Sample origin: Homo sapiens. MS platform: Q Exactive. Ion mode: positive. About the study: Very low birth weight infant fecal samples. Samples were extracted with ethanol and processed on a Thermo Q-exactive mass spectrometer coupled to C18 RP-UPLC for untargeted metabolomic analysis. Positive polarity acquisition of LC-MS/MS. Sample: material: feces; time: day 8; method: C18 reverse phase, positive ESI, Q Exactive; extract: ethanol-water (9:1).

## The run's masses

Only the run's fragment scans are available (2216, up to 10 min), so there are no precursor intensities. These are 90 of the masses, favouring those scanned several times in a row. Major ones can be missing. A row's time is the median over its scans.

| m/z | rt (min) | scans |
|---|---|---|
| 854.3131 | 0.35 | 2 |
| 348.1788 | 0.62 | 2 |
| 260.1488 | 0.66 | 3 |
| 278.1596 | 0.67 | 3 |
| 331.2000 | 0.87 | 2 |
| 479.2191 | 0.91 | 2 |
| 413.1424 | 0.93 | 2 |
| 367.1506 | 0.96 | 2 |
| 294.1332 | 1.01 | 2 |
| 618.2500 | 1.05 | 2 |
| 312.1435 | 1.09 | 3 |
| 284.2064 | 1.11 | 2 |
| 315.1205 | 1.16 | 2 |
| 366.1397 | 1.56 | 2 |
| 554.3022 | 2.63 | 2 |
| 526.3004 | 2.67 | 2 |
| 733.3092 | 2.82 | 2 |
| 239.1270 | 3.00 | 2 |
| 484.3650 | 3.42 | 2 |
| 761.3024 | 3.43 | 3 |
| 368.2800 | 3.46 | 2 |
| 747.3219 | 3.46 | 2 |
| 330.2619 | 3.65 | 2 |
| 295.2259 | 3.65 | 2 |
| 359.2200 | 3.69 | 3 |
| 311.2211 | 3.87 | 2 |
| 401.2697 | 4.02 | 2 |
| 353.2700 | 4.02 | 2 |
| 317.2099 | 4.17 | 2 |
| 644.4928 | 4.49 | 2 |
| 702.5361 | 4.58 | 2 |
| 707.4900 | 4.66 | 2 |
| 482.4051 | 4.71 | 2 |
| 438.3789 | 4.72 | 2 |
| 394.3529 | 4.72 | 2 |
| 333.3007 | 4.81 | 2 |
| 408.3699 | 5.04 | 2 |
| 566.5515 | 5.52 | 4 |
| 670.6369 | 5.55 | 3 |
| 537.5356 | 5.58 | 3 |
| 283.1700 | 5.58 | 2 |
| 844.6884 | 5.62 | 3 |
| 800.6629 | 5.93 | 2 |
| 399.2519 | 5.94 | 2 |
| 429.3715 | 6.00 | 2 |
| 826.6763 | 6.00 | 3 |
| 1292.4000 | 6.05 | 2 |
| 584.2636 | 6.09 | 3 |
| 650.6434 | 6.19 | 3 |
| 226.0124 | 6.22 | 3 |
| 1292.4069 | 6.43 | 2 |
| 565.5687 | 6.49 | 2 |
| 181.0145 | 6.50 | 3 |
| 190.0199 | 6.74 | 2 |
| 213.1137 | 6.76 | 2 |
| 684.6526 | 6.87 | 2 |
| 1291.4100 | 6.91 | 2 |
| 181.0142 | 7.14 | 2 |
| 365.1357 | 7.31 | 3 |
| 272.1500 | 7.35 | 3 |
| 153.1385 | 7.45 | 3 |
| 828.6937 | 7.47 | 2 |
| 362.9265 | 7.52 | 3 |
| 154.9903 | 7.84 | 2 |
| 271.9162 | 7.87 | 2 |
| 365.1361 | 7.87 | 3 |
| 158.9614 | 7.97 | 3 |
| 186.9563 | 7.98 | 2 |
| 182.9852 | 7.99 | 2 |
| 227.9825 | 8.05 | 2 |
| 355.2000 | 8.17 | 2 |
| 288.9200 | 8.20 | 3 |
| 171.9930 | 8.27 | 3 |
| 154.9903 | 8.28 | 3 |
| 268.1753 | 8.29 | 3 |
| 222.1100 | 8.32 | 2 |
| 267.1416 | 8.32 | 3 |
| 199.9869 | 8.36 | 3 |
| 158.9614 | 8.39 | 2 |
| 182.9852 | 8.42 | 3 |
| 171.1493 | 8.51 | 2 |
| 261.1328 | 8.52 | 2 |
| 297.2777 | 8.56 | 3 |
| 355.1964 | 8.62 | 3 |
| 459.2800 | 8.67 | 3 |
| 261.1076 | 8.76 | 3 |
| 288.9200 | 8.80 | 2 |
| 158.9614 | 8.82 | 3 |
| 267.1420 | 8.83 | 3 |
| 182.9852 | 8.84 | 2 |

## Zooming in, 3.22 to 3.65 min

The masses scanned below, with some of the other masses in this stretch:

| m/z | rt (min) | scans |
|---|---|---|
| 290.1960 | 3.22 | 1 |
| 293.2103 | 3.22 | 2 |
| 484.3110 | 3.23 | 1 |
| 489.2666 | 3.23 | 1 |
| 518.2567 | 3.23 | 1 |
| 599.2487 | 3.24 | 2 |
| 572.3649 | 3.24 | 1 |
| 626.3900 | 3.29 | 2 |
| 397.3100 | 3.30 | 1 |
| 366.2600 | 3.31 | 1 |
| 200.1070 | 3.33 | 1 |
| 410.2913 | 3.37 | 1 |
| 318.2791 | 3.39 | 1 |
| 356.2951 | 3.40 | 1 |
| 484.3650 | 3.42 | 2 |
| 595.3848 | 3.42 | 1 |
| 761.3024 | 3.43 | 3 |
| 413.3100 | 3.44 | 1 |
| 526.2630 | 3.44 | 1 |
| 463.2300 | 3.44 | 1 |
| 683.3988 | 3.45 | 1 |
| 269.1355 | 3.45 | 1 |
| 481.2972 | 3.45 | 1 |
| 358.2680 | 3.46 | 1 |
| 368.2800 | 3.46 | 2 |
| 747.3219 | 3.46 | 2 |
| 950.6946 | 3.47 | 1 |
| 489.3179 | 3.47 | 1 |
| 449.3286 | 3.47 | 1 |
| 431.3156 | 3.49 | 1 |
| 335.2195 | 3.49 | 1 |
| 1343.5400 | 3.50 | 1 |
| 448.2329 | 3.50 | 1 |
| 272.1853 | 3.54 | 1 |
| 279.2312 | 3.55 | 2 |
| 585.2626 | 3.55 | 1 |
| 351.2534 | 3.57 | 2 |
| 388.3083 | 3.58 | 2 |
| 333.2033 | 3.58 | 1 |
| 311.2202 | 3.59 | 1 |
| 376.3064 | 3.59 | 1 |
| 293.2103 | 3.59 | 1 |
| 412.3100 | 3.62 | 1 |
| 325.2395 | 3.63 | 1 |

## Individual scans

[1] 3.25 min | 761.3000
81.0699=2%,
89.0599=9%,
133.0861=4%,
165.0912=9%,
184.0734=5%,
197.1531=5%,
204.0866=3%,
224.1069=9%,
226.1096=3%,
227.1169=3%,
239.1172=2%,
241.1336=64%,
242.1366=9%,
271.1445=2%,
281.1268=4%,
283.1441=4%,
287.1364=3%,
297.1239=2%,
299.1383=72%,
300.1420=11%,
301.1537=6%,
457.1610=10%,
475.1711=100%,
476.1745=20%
C39H45N4O12+; most likely C39H44N4O12 as [M+H]+. No structure assigned. Confidence 0.92.
Fragment ions:
475.1711 C23H27N2O9+
457.1610 C23H25N2O8+
301.1537 C17H21N2O3+
299.1383 C17H19N2O3+
281.1268 C17H17N2O2+
241.1336 C15H17N2O+
224.1069 C15H14NO+
197.1531 C12H21O2+
165.0912 C10H13O2+
89.0599 C4H9O2+
Structure candidates for C39H44N4O12 [M+H]+, most likely first:
Bilirubin glucuronide, C=CC1=C(C)C(=Cc2[nH]c(Cc3[nH]c(C=C4NC(=O)C(C)=C4C=C)c(C)c3CCC(=O)O)c(CCC(=O)OC3OC(C(=O)O)C(O)C(O)C3O)c2C)NC1=O (25%)
mono(glucosyluronic acid)bilirubin, C=CC1=C(C)C(=Cc2[nH]c(Cc3[nH]c(C=C4NC(=O)C(C)=C4C=C)c(C)c3CCC(=O)OC3OC(C(=O)O)C(O)C(O)C3O)c(CCC(=O)O)c2C)NC1=O (21%)
C=CC1=C(C)C(=Cc2[nH]c(Cc3[nH]c(C=C4NC(=O)C(C)=C4C=C)c(C)c3CCC(=O)O)c(CCC(=O)OC3C(O)OC(C(=O)O)C(O)C3O)c2C)NC1=O (6%)
not listed (48%)

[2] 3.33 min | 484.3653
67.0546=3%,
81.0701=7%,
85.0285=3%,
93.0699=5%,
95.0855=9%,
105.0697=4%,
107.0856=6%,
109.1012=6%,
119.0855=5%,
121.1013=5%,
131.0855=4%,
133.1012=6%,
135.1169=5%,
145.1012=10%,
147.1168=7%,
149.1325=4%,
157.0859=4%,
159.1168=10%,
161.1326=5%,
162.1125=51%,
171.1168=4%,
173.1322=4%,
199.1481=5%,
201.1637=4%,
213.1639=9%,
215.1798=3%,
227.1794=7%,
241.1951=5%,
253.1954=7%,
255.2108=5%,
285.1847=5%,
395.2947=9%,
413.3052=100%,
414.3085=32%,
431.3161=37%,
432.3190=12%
Ion formula C27H50NO6+; adduct and structure open. Confidence 0.99. Likely class: Steroids and steroid derivatives.
Fragment ions:
431.3161 C27H43O4+ (2 H2O + NH3 lost)
413.3052 C27H41O3+
395.2947 C27H39O2+
255.2108 C19H27+
253.1954 C19H25+
241.1951 C18H25+
227.1794 C17H23+
213.1639 C16H21+
199.1481 C15H19+
171.1168 C13H15+
162.1125 C7H16NO3+
161.1326 C12H17+
159.1168 C12H15+
157.0859 C8H13O3+
147.1168 C11H15+
145.1012 C11H13+
135.1169 C10H15+
133.1012 C10H13+
121.1013 C9H13+
119.0855 C9H11+
109.1012 C8H13+
107.0856 C8H11+
105.0697 C8H9+
95.0855 C7H11+
93.0699 C7H9+
81.0701 C6H9+

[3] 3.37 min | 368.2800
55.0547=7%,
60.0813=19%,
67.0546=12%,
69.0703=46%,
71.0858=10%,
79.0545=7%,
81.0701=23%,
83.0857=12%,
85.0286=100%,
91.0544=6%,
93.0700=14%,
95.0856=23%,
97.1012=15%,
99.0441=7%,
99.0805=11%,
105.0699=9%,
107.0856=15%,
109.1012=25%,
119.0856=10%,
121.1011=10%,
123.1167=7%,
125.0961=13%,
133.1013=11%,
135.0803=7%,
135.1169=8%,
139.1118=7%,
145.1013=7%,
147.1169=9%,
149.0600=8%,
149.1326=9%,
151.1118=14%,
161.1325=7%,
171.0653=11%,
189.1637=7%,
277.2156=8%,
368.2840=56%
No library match. Formula candidates: C21H38NO4+, score 0.83. Assuming C21H38NO4+: peaks explained: 277.2156 C18H29O2+, 189.1637 C14H21+, 171.0653 C8H11O4+, 161.1325 C12H17+, 151.1118 C10H15O+, 149.1326 C11H17+, 149.0600 C9H9O2+, 147.1169 C11H15+, 145.1013 C11H13+, 139.1118 C9H15O+, 135.1169 C10H15+, 135.0803 C9H11O+, 133.1013 C10H13+, 125.0961 C8H13O+, 123.1167 C9H15+, 121.1011 C9H13+, 119.0856 C9H11+, 109.1012 C8H13+, 107.0856 C8H11+, 105.0699 C8H9+, 99.0805 C6H11O+, 99.0441 C5H7O2+, 97.1012 C7H13+, 95.0856 C7H11+, 93.0700 C7H9+, 91.0544 C7H7+, 85.0286 C4H5O2+, 83.0857 C6H11+, 81.0701 C6H9+, 79.0545 C6H7+, 71.0858 C5H11+, 69.0703 C5H9+, 67.0546 C5H7+, 55.0547 C4H7+.

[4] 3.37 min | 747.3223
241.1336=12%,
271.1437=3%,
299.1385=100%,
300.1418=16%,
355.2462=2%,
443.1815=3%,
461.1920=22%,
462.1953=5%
Tentatively C=CC1=C(C)C(=Cc2[nH]c(Cc3[nH]c(C=C4NC(=O)C(C)=C4C=C)c(C)c3CCC(=O)OCC3OC(O)C(O)C(O)C3O)c(CCC(=O)O)c2C)NC1=O or a related isomer (C39H46N4O11, [M+H]+). Confidence 0.52.
Fragment ions:
461.1920 C23H29N2O8+
299.1385 C17H19N2O3+
241.1336 C15H17N2O+
Structure candidates for C39H46N4O11 [M+H]+, most likely first:
C=CC1=C(C)C(=Cc2[nH]c(Cc3[nH]c(C=C4NC(=O)C(C)=C4C=C)c(C)c3CCC(=O)OCC3OC(O)C(O)C(O)C3O)c(CCC(=O)O)c2C)NC1=O (8%)
C=CC1=C(C)C(=Cc2[nH]c(Cc3[nH]c(C=C4NC(=O)C(C)=C4C=C)c(C)c3CCC(=O)O)c(CCC(=O)OC3OC(CO)C(O)C(O)C3O)c2C)NC1=O (8%)
C=CC1=C(C)C(=Cc2[nH]c(Cc3[nH]c(C=C4NC(=O)C(C)=C4C=C)c(C)c3CCC(=O)O)c(CCC(=O)OC3C(O)OC(CO)C(O)C3O)c2C)NC1=O (in silico) (3%)
not listed (81%)

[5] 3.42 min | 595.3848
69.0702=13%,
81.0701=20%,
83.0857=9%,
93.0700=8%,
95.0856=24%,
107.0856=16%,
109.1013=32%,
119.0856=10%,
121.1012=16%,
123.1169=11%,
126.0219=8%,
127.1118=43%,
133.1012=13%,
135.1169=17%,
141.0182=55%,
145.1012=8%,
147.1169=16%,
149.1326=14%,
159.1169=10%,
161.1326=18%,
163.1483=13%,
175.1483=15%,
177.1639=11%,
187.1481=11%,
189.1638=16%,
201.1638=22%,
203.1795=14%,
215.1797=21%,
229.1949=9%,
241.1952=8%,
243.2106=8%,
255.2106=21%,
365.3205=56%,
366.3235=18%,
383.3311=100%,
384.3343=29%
Ion formula C33H55O9+; adduct and structure open. Confidence 0.99. Likely class: Steroids and steroid derivatives.
Fragment ions:
383.3311 C27H43O+
365.3205 C27H41+
255.2106 C19H27+
243.2106 C18H27+
241.1952 C18H25+
229.1949 C17H25+
215.1797 C16H23+
203.1795 C15H23+
201.1638 C15H21+
189.1638 C14H21+
187.1481 C14H19+
177.1639 C13H21+
175.1483 C13H19+
163.1483 C12H19+
161.1326 C12H17+
159.1169 C12H15+
149.1326 C11H17+
147.1169 C11H15+
145.1012 C11H13+
141.0182 C6H5O4+
135.1169 C10H15+
133.1012 C10H13+
127.1118 C8H15O+
123.1169 C9H15+
121.1012 C9H13+
119.0856 C9H11+
109.1013 C8H13+
107.0856 C8H11+
95.0856 C7H11+
93.0700 C7H9+
83.0857 C6H11+
81.0701 C6H9+
69.0702 C5H9+

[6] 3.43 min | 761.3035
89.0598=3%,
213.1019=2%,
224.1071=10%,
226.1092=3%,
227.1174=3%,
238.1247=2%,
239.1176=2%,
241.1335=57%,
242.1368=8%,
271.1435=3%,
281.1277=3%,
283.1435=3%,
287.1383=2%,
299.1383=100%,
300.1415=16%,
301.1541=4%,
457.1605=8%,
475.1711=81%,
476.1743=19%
C39H45N4O12+; most likely C39H44N4O12 as [M+H]+. No structure assigned. Confidence 0.93. Likely class: Tetrapyrroles and derivatives.
Fragment ions:
475.1711 C23H27N2O9+
457.1605 C23H25N2O8+
299.1383 C17H19N2O3+
241.1335 C15H17N2O+
224.1071 C15H14NO+
Structure candidates for C39H44N4O12 [M+H]+, most likely first:
Bilirubin glucuronide, C=CC1=C(C)C(=Cc2[nH]c(Cc3[nH]c(C=C4NC(=O)C(C)=C4C=C)c(C)c3CCC(=O)O)c(CCC(=O)OC3OC(C(=O)O)C(O)C(O)C3O)c2C)NC1=O (25%)
mono(glucosyluronic acid)bilirubin, C=CC1=C(C)C(=Cc2[nH]c(Cc3[nH]c(C=C4NC(=O)C(C)=C4C=C)c(C)c3CCC(=O)OC3OC(C(=O)O)C(O)C(O)C3O)c(CCC(=O)O)c2C)NC1=O (21%)
C=CC1=C(C)C(=Cc2[nH]c(Cc3[nH]c(C=C4NC(=O)C(C)=C4C=C)c(C)c3CCC(=O)O)c(CCC(=O)OC3C(O)OC(C(=O)O)C(O)C3O)c2C)NC1=O (6%)
not listed (48%)

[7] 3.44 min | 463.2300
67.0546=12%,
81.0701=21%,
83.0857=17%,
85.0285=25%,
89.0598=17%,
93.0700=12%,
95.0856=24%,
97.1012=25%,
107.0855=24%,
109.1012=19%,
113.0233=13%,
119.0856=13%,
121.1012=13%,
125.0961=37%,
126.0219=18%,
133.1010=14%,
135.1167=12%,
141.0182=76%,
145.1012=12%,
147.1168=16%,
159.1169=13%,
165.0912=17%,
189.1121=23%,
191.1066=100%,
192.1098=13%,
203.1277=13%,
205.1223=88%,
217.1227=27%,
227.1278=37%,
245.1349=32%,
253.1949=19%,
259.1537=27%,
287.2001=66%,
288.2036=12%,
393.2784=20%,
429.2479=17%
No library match. No confident formula. Losses from the precursor: C6H8O6 to 287.2001. By mass alone: 159.1169 C12H15+, 147.1168 C11H15+, 145.1012 C11H13+, 135.1167 C10H15+, 133.1010 C10H13+, 121.1012 C9H13+, 119.0856 C9H11+, 113.0233 C5H5O3+, 109.1012 C8H13+, 107.0855 C8H11+, 97.1012 C7H13+, 95.0856 C7H11+, 93.0700 C7H9+, 89.0598 C4H9O2+, 85.0285 C4H5O2+, 83.0857 C6H11+, 81.0701 C6H9+, 67.0546 C5H7+. Possible markers: 89.0598 (polyethylene glycol unit).

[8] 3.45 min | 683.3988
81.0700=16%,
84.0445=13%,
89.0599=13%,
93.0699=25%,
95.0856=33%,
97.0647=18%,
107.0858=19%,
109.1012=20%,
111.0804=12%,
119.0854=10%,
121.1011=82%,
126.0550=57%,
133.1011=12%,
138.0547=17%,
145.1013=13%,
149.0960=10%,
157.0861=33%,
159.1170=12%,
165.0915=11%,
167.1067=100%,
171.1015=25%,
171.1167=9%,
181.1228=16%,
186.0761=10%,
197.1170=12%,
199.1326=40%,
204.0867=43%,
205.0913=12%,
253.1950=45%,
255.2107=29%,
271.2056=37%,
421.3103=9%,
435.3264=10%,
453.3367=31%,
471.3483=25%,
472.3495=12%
Tentative composition C36H59O12+. Confidence 0.55.
Fragment ions:
471.3483 C30H47O4+
453.3367 C30H45O3+
271.2056 C19H27O+
255.2107 C19H27+
253.1950 C19H25+
199.1326 C11H19O3+
197.1170 C11H17O3+
181.1228 C11H17O2+
171.1167 C13H15+
171.1015 C9H15O3+
167.1067 C10H15O2+
165.0915 C10H13O2+
159.1170 C12H15+
157.0861 C8H13O3+
149.0960 C10H13O+
145.1013 C11H13+
133.1011 C10H13+
121.1011 C9H13+
119.0854 C9H11+
111.0804 C7H11O+
109.1012 C8H13+
107.0858 C8H11+
97.0647 C6H9O+
95.0856 C7H11+
93.0699 C7H9+
89.0599 C4H9O2+
81.0700 C6H9+
Structure candidates for C36H58O12 [M+H]+, most likely first:
Deacylgymnemic acid, CC1(C)CC2C3=CCC4C5(C)CCC(OC6OC(C(=O)O)C(O)C(O)C6O)C(C)(CO)C5CCC4(C)C3(C)CC(O)C2(CO)C(O)C1O (12%)
not listed (88%)

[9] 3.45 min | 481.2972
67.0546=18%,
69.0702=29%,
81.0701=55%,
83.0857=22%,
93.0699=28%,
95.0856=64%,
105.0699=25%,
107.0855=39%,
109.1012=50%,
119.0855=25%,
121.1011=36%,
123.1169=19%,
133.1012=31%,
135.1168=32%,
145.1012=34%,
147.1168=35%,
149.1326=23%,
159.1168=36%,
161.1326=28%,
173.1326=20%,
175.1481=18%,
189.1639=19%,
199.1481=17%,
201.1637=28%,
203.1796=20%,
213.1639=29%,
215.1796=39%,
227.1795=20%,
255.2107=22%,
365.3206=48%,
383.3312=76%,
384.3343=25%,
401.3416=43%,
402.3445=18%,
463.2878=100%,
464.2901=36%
C27H45O5S+; most likely C27H48O7S as [M+H-2H2O]+. No structure assigned. Confidence 0.93. Likely class: Steroids and steroid derivatives.
Fragment ions:
463.2878 C27H43O4S+ (H2O lost)
401.3416 C27H45O2+ (SO3 lost)
383.3312 C27H43O+ (H2O4S lost)
255.2107 C19H27+
227.1795 C17H23+
215.1796 C16H23+
213.1639 C16H21+
203.1796 C15H23+
201.1637 C15H21+
199.1481 C15H19+
189.1639 C14H21+
175.1481 C13H19+
173.1326 C13H17+
161.1326 C12H17+
159.1168 C12H15+
149.1326 C11H17+
147.1168 C11H15+
145.1012 C11H13+
135.1168 C10H15+
133.1012 C10H13+
123.1169 C9H15+
121.1011 C9H13+
119.0855 C9H11+
109.1012 C8H13+
107.0855 C8H11+
105.0699 C8H9+
95.0856 C7H11+
93.0699 C7H9+
83.0857 C6H11+
81.0701 C6H9+
69.0702 C5H9+
67.0546 C5H7+
Structure candidates for C27H48O7S [M+H-2H2O]+, most likely first:
CC(CCCC(C)C1CCC2C3C(O)CC4CC(O)CCC4(C)C3CC(O)C12C)COS(=O)(=O)O (in silico) (10%)
not listed (90%)

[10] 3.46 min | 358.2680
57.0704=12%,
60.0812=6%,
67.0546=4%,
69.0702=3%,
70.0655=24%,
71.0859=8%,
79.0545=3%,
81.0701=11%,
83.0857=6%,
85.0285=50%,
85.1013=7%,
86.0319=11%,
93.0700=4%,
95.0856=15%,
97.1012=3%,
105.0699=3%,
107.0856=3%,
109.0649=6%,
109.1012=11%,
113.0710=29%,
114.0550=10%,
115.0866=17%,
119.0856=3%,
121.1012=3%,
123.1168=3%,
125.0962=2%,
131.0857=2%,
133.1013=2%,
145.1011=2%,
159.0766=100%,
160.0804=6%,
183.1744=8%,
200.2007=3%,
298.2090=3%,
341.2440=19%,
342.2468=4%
Formula C18H35N3O4, ion [M+H]+. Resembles Citrulline-C12:0 (C(CCCCC)CCCCCC(=O)NC(CCCNC(N)=O)C(=O)O) but not peak for peak; possibly an isomer. Branching and double-bond position are not determined by this spectrum.
Fragment ions:
341.2440 C18H33N2O4+ (NH3 lost)
200.2007 C12H26NO+
183.1744 C12H23O+
159.0766 C6H11N2O3+
125.0962 C8H13O+
123.1168 C9H15+
121.1012 C9H13+
115.0866 C5H11N2O+
114.0550 C5H8NO2+
113.0710 C5H9N2O+
109.1012 C8H13+
107.0856 C8H11+
105.0699 C8H9+
97.1012 C7H13+
95.0856 C7H11+
93.0700 C7H9+
85.1013 C6H13+
83.0857 C6H11+
81.0701 C6H9+

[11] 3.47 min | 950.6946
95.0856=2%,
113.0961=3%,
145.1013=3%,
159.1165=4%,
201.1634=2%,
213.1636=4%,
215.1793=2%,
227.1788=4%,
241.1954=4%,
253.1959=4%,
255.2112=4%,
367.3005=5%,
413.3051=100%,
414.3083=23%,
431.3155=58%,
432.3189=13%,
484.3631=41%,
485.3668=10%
Likely CC(CCCC(CO)C(=O)O)C1CCC2C3C(O)CC4CC(O)CCC4(C)C3CC(O)C12C or a close isomer (C27H46O6, [2M+NH4]+). Confidence 0.70. Likely class: Steroids and steroid derivatives. Another ion of the same compound would help confirm this.
Fragment ions:
484.3631 C27H50NO6+
431.3155 C27H43O4+
413.3051 C27H41O3+
367.3005 C26H39O+
253.1959 C19H25+
213.1636 C16H21+
159.1165 C12H15+

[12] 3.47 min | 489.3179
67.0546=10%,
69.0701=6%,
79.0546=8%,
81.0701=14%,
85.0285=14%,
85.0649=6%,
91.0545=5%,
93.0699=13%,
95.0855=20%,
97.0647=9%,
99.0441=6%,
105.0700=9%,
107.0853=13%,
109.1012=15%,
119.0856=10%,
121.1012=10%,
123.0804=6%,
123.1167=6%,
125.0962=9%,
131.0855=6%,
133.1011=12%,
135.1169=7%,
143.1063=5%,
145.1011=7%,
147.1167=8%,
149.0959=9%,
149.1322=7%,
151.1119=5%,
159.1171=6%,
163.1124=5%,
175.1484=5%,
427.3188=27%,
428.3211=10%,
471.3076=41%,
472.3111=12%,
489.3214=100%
Comes out with scan 11, and the two masses fit one molecule, C27H46O6, as [2M+NH4]+ there and [M+Na]+ here. Without that clue: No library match. Formula candidates: C29H45O6+, score 0.55; C24H45N2O8+, score 0.43. Assuming C29H45O6+: fragment formulas: 471.3076 C29H43O5+, 427.3188 C28H43O3+, 175.1484 C13H19+, 163.1124 C11H15O+, 159.1171 C12H15+, 151.1119 C10H15O+, 149.1322 C11H17+, 149.0959 C10H13O+, 147.1167 C11H15+, 145.1011 C11H13+, 143.1063 C8H15O2+, 135.1169 C10H15+, 133.1011 C10H13+, 131.0855 C10H11+, 125.0962 C8H13O+, 123.1167 C9H15+, 123.0804 C8H11O+, 121.1012 C9H13+, 119.0856 C9H11+, 109.1012 C8H13+, 107.0853 C8H11+, 105.0700 C8H9+, 99.0441 C5H7O2+, 97.0647 C6H9O+, 95.0855 C7H11+, 93.0699 C7H9+, 91.0545 C7H7+, 85.0649 C5H9O+, 85.0285 C4H5O2+, 81.0701 C6H9+, 79.0546 C6H7+, 69.0701 C5H9+, 67.0546 C5H7+. Losses from the precursor: H2O to 471.3076.

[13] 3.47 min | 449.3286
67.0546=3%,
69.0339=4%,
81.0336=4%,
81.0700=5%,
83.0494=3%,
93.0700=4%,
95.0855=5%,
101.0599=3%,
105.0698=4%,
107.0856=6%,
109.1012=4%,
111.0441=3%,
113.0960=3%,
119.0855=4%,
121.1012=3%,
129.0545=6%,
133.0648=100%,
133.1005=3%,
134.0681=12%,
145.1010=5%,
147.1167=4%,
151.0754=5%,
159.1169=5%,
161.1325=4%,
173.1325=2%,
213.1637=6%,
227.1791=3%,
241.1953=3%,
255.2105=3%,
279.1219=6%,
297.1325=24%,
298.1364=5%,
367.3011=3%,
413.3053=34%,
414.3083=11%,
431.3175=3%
Comes out with scan 11, and together they fit one molecule, C27H46O6, as [2M+NH4]+ there and [M+H-H2O]+ here. That would make the ion C27H45O5+.
Fragment ions:
413.3053 C27H41O3+ (2 H2O lost)
279.1219 C15H19O5+
213.1637 C16H21+
159.1169 C12H15+
151.0754 C9H11O2+
147.1167 C11H15+
145.1010 C11H13+
133.0648 C9H9O+
129.0545 C6H9O3+
107.0856 C8H11+
105.0698 C8H9+
95.0855 C7H11+
93.0700 C7H9+
81.0700 C6H9+
81.0336 C5H5O+
69.0339 C4H5O+

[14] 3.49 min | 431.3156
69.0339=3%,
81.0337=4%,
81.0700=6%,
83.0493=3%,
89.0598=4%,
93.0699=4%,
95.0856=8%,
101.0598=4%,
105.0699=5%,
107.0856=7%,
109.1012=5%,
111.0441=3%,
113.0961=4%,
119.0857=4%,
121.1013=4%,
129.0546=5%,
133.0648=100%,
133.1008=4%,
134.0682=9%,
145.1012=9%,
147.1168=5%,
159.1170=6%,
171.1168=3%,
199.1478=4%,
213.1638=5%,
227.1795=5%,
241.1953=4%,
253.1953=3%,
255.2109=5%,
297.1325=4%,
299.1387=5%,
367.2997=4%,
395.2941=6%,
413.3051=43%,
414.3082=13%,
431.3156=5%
Elutes with scan 11, and together they fit one molecule, C27H46O6, as [2M+NH4]+ there and [M+H-2H2O]+ here. The ion is then C27H43O4+.
Fragment ions:
431.3156 C27H43O4+ precursor
413.3051 C27H41O3+ (H2O lost)
395.2941 C27H39O2+ (2 H2O lost)
367.2997 C26H39O+ (CH2O2 + H2O lost)
255.2109 C19H27+
227.1795 C17H23+
213.1638 C16H21+
159.1170 C12H15+
147.1168 C11H15+
145.1012 C11H13+
133.1008 C10H13+
133.0648 C9H9O+
129.0546 C6H9O3+
121.1013 C9H13+
119.0857 C9H11+
113.0961 C7H13O+
109.1012 C8H13+
107.0856 C8H11+
105.0699 C8H9+
101.0598 C5H9O2+
95.0856 C7H11+
81.0700 C6H9+

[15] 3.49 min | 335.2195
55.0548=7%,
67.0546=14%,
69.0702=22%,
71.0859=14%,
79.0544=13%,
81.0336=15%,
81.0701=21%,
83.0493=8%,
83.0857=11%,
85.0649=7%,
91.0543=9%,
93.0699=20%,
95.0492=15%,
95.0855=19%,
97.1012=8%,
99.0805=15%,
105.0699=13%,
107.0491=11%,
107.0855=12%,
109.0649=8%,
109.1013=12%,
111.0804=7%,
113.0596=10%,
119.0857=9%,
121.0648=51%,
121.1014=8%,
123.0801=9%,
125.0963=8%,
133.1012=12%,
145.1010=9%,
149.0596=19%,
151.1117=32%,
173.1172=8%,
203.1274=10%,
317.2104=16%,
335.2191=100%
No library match. No confident formula. Losses from the precursor: H2O to 317.2104. By mass alone: 145.1010 C11H13+, 133.1012 C10H13+, 121.1014 C9H13+, 119.0857 C9H11+, 109.1013 C8H13+, 107.0855 C8H11+, 105.0699 C8H9+, 97.1012 C7H13+, 95.0855 C7H11+, 93.0699 C7H9+, 91.0543 C7H7+, 83.0857 C6H11+, 81.0701 C6H9+, 79.0544 C6H7+, 71.0859 C5H11+, 69.0702 C5H9+, 67.0546 C5H7+, 55.0548 C4H7+. Possible markers: 91.0543 (benzyl or tropylium).

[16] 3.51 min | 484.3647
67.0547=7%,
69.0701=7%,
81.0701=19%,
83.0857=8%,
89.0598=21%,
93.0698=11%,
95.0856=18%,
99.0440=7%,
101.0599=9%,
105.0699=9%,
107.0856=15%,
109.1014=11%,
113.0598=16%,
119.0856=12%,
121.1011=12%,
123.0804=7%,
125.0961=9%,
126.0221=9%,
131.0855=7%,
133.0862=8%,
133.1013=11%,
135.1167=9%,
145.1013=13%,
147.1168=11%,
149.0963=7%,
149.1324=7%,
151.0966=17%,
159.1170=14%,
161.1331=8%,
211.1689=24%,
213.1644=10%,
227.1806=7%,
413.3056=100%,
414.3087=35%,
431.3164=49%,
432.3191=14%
Elutes with scan 11, and the two masses fit one molecule, C27H46O6, as [2M+NH4]+ there and [M+NH4]+ here. The ion is then C27H50NO6+.
Fragment ions:
431.3164 C27H43O4+ (2 H2O + NH3 lost)
413.3056 C27H41O3+
227.1806 C17H23+
213.1644 C16H21+
211.1689 C13H23O2+
161.1331 C12H17+
159.1170 C12H15+
151.0966 C6H15O4+
149.1324 C11H17+
149.0963 C10H13O+
147.1168 C11H15+
145.1013 C11H13+
135.1167 C10H15+
133.1013 C10H13+
131.0855 C10H11+
125.0961 C8H13O+
123.0804 C8H11O+
121.1011 C9H13+
119.0856 C9H11+
113.0598 C6H9O2+
109.1014 C8H13+
107.0856 C8H11+
105.0699 C8H9+
101.0599 C5H9O2+
99.0440 C5H7O2+
95.0856 C7H11+
93.0698 C7H9+
83.0857 C6H11+
81.0701 C6H9+
69.0701 C5H9+
67.0547 C5H7+
Structure candidates for C27H46O6 [M+NH4]+, most likely first:
CC(CCC(O)C(C)C(=O)O)C1CCC2C3C(O)CC4CC(O)CCC4(C)C3CC(O)C12C (13%)
CC(CCCC(C)(O)C(=O)O)C1CCC2C3C(O)CC4CC(O)CCC4(C)C3CC(O)C12C (11%)
CC(CCC(O)C(C)C(=O)O)C1C(O)CC2C3C(O)CC4CC(O)CCC4(C)C3CCC21C (3%)
not listed (73%)

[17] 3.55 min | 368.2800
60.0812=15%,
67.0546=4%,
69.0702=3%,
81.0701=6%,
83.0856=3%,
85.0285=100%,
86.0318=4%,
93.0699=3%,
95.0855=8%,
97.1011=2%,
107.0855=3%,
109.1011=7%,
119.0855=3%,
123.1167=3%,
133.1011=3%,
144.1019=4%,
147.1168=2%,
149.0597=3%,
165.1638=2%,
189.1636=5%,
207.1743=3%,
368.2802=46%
Fragments are those of a acylcarnitine. Mass fits CAR 14:2, C21H37NO4, as [M+H]+.
Fragment ions:
368.2802 C21H38NO4+ precursor
189.1636 C14H21+
109.1011 C8H13+
95.0855 C7H11+
85.0285 C4H5O2+
81.0701 C6H9+
67.0546 C5H7+
60.0812 C3H10N+

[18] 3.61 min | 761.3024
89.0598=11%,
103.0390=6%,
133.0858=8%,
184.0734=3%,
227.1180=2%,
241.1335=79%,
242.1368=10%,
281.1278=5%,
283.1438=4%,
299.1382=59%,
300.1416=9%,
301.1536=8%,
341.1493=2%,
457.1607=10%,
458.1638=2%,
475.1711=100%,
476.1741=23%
C39H45N4O12+; most likely C39H44N4O12 as [M+H]+. No structure assigned. Confidence 0.92.
Fragment ions:
475.1711 C23H27N2O9+
457.1607 C23H25N2O8+
301.1536 C17H21N2O3+
299.1382 C17H19N2O3+
281.1278 C17H17N2O2+
241.1335 C15H17N2O+
133.0858 C6H13O3+
103.0390 C4H7O3+
89.0598 C4H9O2+
Structure candidates for C39H44N4O12 [M+H]+, most likely first:
Bilirubin glucuronide, C=CC1=C(C)C(=Cc2[nH]c(Cc3[nH]c(C=C4NC(=O)C(C)=C4C=C)c(C)c3CCC(=O)O)c(CCC(=O)OC3OC(C(=O)O)C(O)C(O)C3O)c2C)NC1=O (25%)
mono(glucosyluronic acid)bilirubin, C=CC1=C(C)C(=Cc2[nH]c(Cc3[nH]c(C=C4NC(=O)C(C)=C4C=C)c(C)c3CCC(=O)OC3OC(C(=O)O)C(O)C(O)C3O)c(CCC(=O)O)c2C)NC1=O (21%)
C=CC1=C(C)C(=Cc2[nH]c(Cc3[nH]c(C=C4NC(=O)C(C)=C4C=C)c(C)c3CCC(=O)O)c(CCC(=O)OC3C(O)OC(C(=O)O)C(O)C3O)c2C)NC1=O (6%)
not listed (48%)

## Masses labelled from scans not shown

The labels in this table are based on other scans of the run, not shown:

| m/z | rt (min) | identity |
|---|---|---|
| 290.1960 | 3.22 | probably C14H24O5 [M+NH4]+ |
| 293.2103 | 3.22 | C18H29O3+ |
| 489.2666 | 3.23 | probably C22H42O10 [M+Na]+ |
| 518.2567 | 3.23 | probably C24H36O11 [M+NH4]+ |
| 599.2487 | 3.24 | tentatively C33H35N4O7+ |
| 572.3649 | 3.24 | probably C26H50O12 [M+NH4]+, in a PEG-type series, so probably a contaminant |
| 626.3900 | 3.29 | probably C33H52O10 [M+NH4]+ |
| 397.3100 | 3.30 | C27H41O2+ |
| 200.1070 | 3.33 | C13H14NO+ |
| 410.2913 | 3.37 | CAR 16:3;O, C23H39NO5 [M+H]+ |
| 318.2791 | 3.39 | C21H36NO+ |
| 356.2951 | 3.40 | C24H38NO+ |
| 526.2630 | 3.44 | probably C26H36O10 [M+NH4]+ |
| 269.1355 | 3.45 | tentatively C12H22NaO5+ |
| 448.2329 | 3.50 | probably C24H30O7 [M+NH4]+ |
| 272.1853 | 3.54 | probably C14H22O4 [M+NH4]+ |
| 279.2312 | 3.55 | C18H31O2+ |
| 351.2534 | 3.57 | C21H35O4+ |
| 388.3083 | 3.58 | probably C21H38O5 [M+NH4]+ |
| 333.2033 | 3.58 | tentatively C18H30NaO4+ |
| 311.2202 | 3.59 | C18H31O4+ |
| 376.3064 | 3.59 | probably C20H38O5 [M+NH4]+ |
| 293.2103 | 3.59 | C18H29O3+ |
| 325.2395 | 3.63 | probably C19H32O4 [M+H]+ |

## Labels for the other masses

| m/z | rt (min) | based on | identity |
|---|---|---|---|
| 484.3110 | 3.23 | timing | probably [M+NH4]+ of the molecule that gives 489.2666 (C22H42O10) |
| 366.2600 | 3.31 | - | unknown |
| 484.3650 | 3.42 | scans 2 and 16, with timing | probably [M+NH4]+ of the molecule that gives 950.6946 (C27H46O6) |
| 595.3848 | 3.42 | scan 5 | C33H55O9+ |
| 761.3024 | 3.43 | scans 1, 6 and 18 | probably C39H44N4O12 [M+H]+ |
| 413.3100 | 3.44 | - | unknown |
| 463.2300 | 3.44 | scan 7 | unknown |
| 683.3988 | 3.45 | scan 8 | tentatively C36H59O12+ |
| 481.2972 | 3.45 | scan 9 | probably C27H48O7S [M+H-2H2O]+ |
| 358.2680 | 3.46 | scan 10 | tentatively Citrulline-C12:0 or an isomer, C18H35N3O4 [M+H]+ |
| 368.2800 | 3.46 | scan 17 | CAR 14:2, C21H37NO4 [M+H]+ |
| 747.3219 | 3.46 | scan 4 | tentatively C=CC1=C(C)C(=Cc2[nH]c(Cc3[nH]c(C=C4NC(=O)C(C)=C4C=C)c(C)c3CCC(=O)OCC3OC(O)C(O)C(O)C3O)c(CCC(=O)O)c2C)NC1=O or an isomer, C39H46N4O11 [M+H]+ |
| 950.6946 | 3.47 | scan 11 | likely CC(CCCC(CO)C(=O)O)C1CCC2C3C(O)CC4CC(O)CCC4(C)C3CC(O)C12C or an isomer, C27H46O6 [2M+NH4]+ |
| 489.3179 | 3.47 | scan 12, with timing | probably [M+Na]+ of the molecule that gives 950.6946 (C27H46O6) |
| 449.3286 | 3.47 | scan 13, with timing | probably [M+H-H2O]+ of the molecule that gives 950.6946 (C27H46O6) |
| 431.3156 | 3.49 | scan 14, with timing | probably [M+H-2H2O]+ of the molecule that gives 950.6946 (C27H46O6) |
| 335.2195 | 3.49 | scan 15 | unknown |
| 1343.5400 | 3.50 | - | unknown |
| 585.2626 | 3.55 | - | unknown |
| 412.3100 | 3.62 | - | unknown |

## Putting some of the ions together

- At 3.23 min, 2 masses probably come from one molecule, C22H42O10: 489.2666 [M+Na]+ and 484.3110 [M+NH4]+.
- At 3.47 min, 5 masses probably come from one molecule, likely CC(CCCC(CO)C(=O)O)C1CCC2C3C(O)CC4CC(O)CCC4(C)C3CC(O)C12C or an isomer (C27H46O6): 950.6946 [2M+NH4]+, 489.3179 [M+Na]+, 484.3650 [M+NH4]+, 449.3286 [M+H-H2O]+ and 431.3156 [M+H-2H2O]+.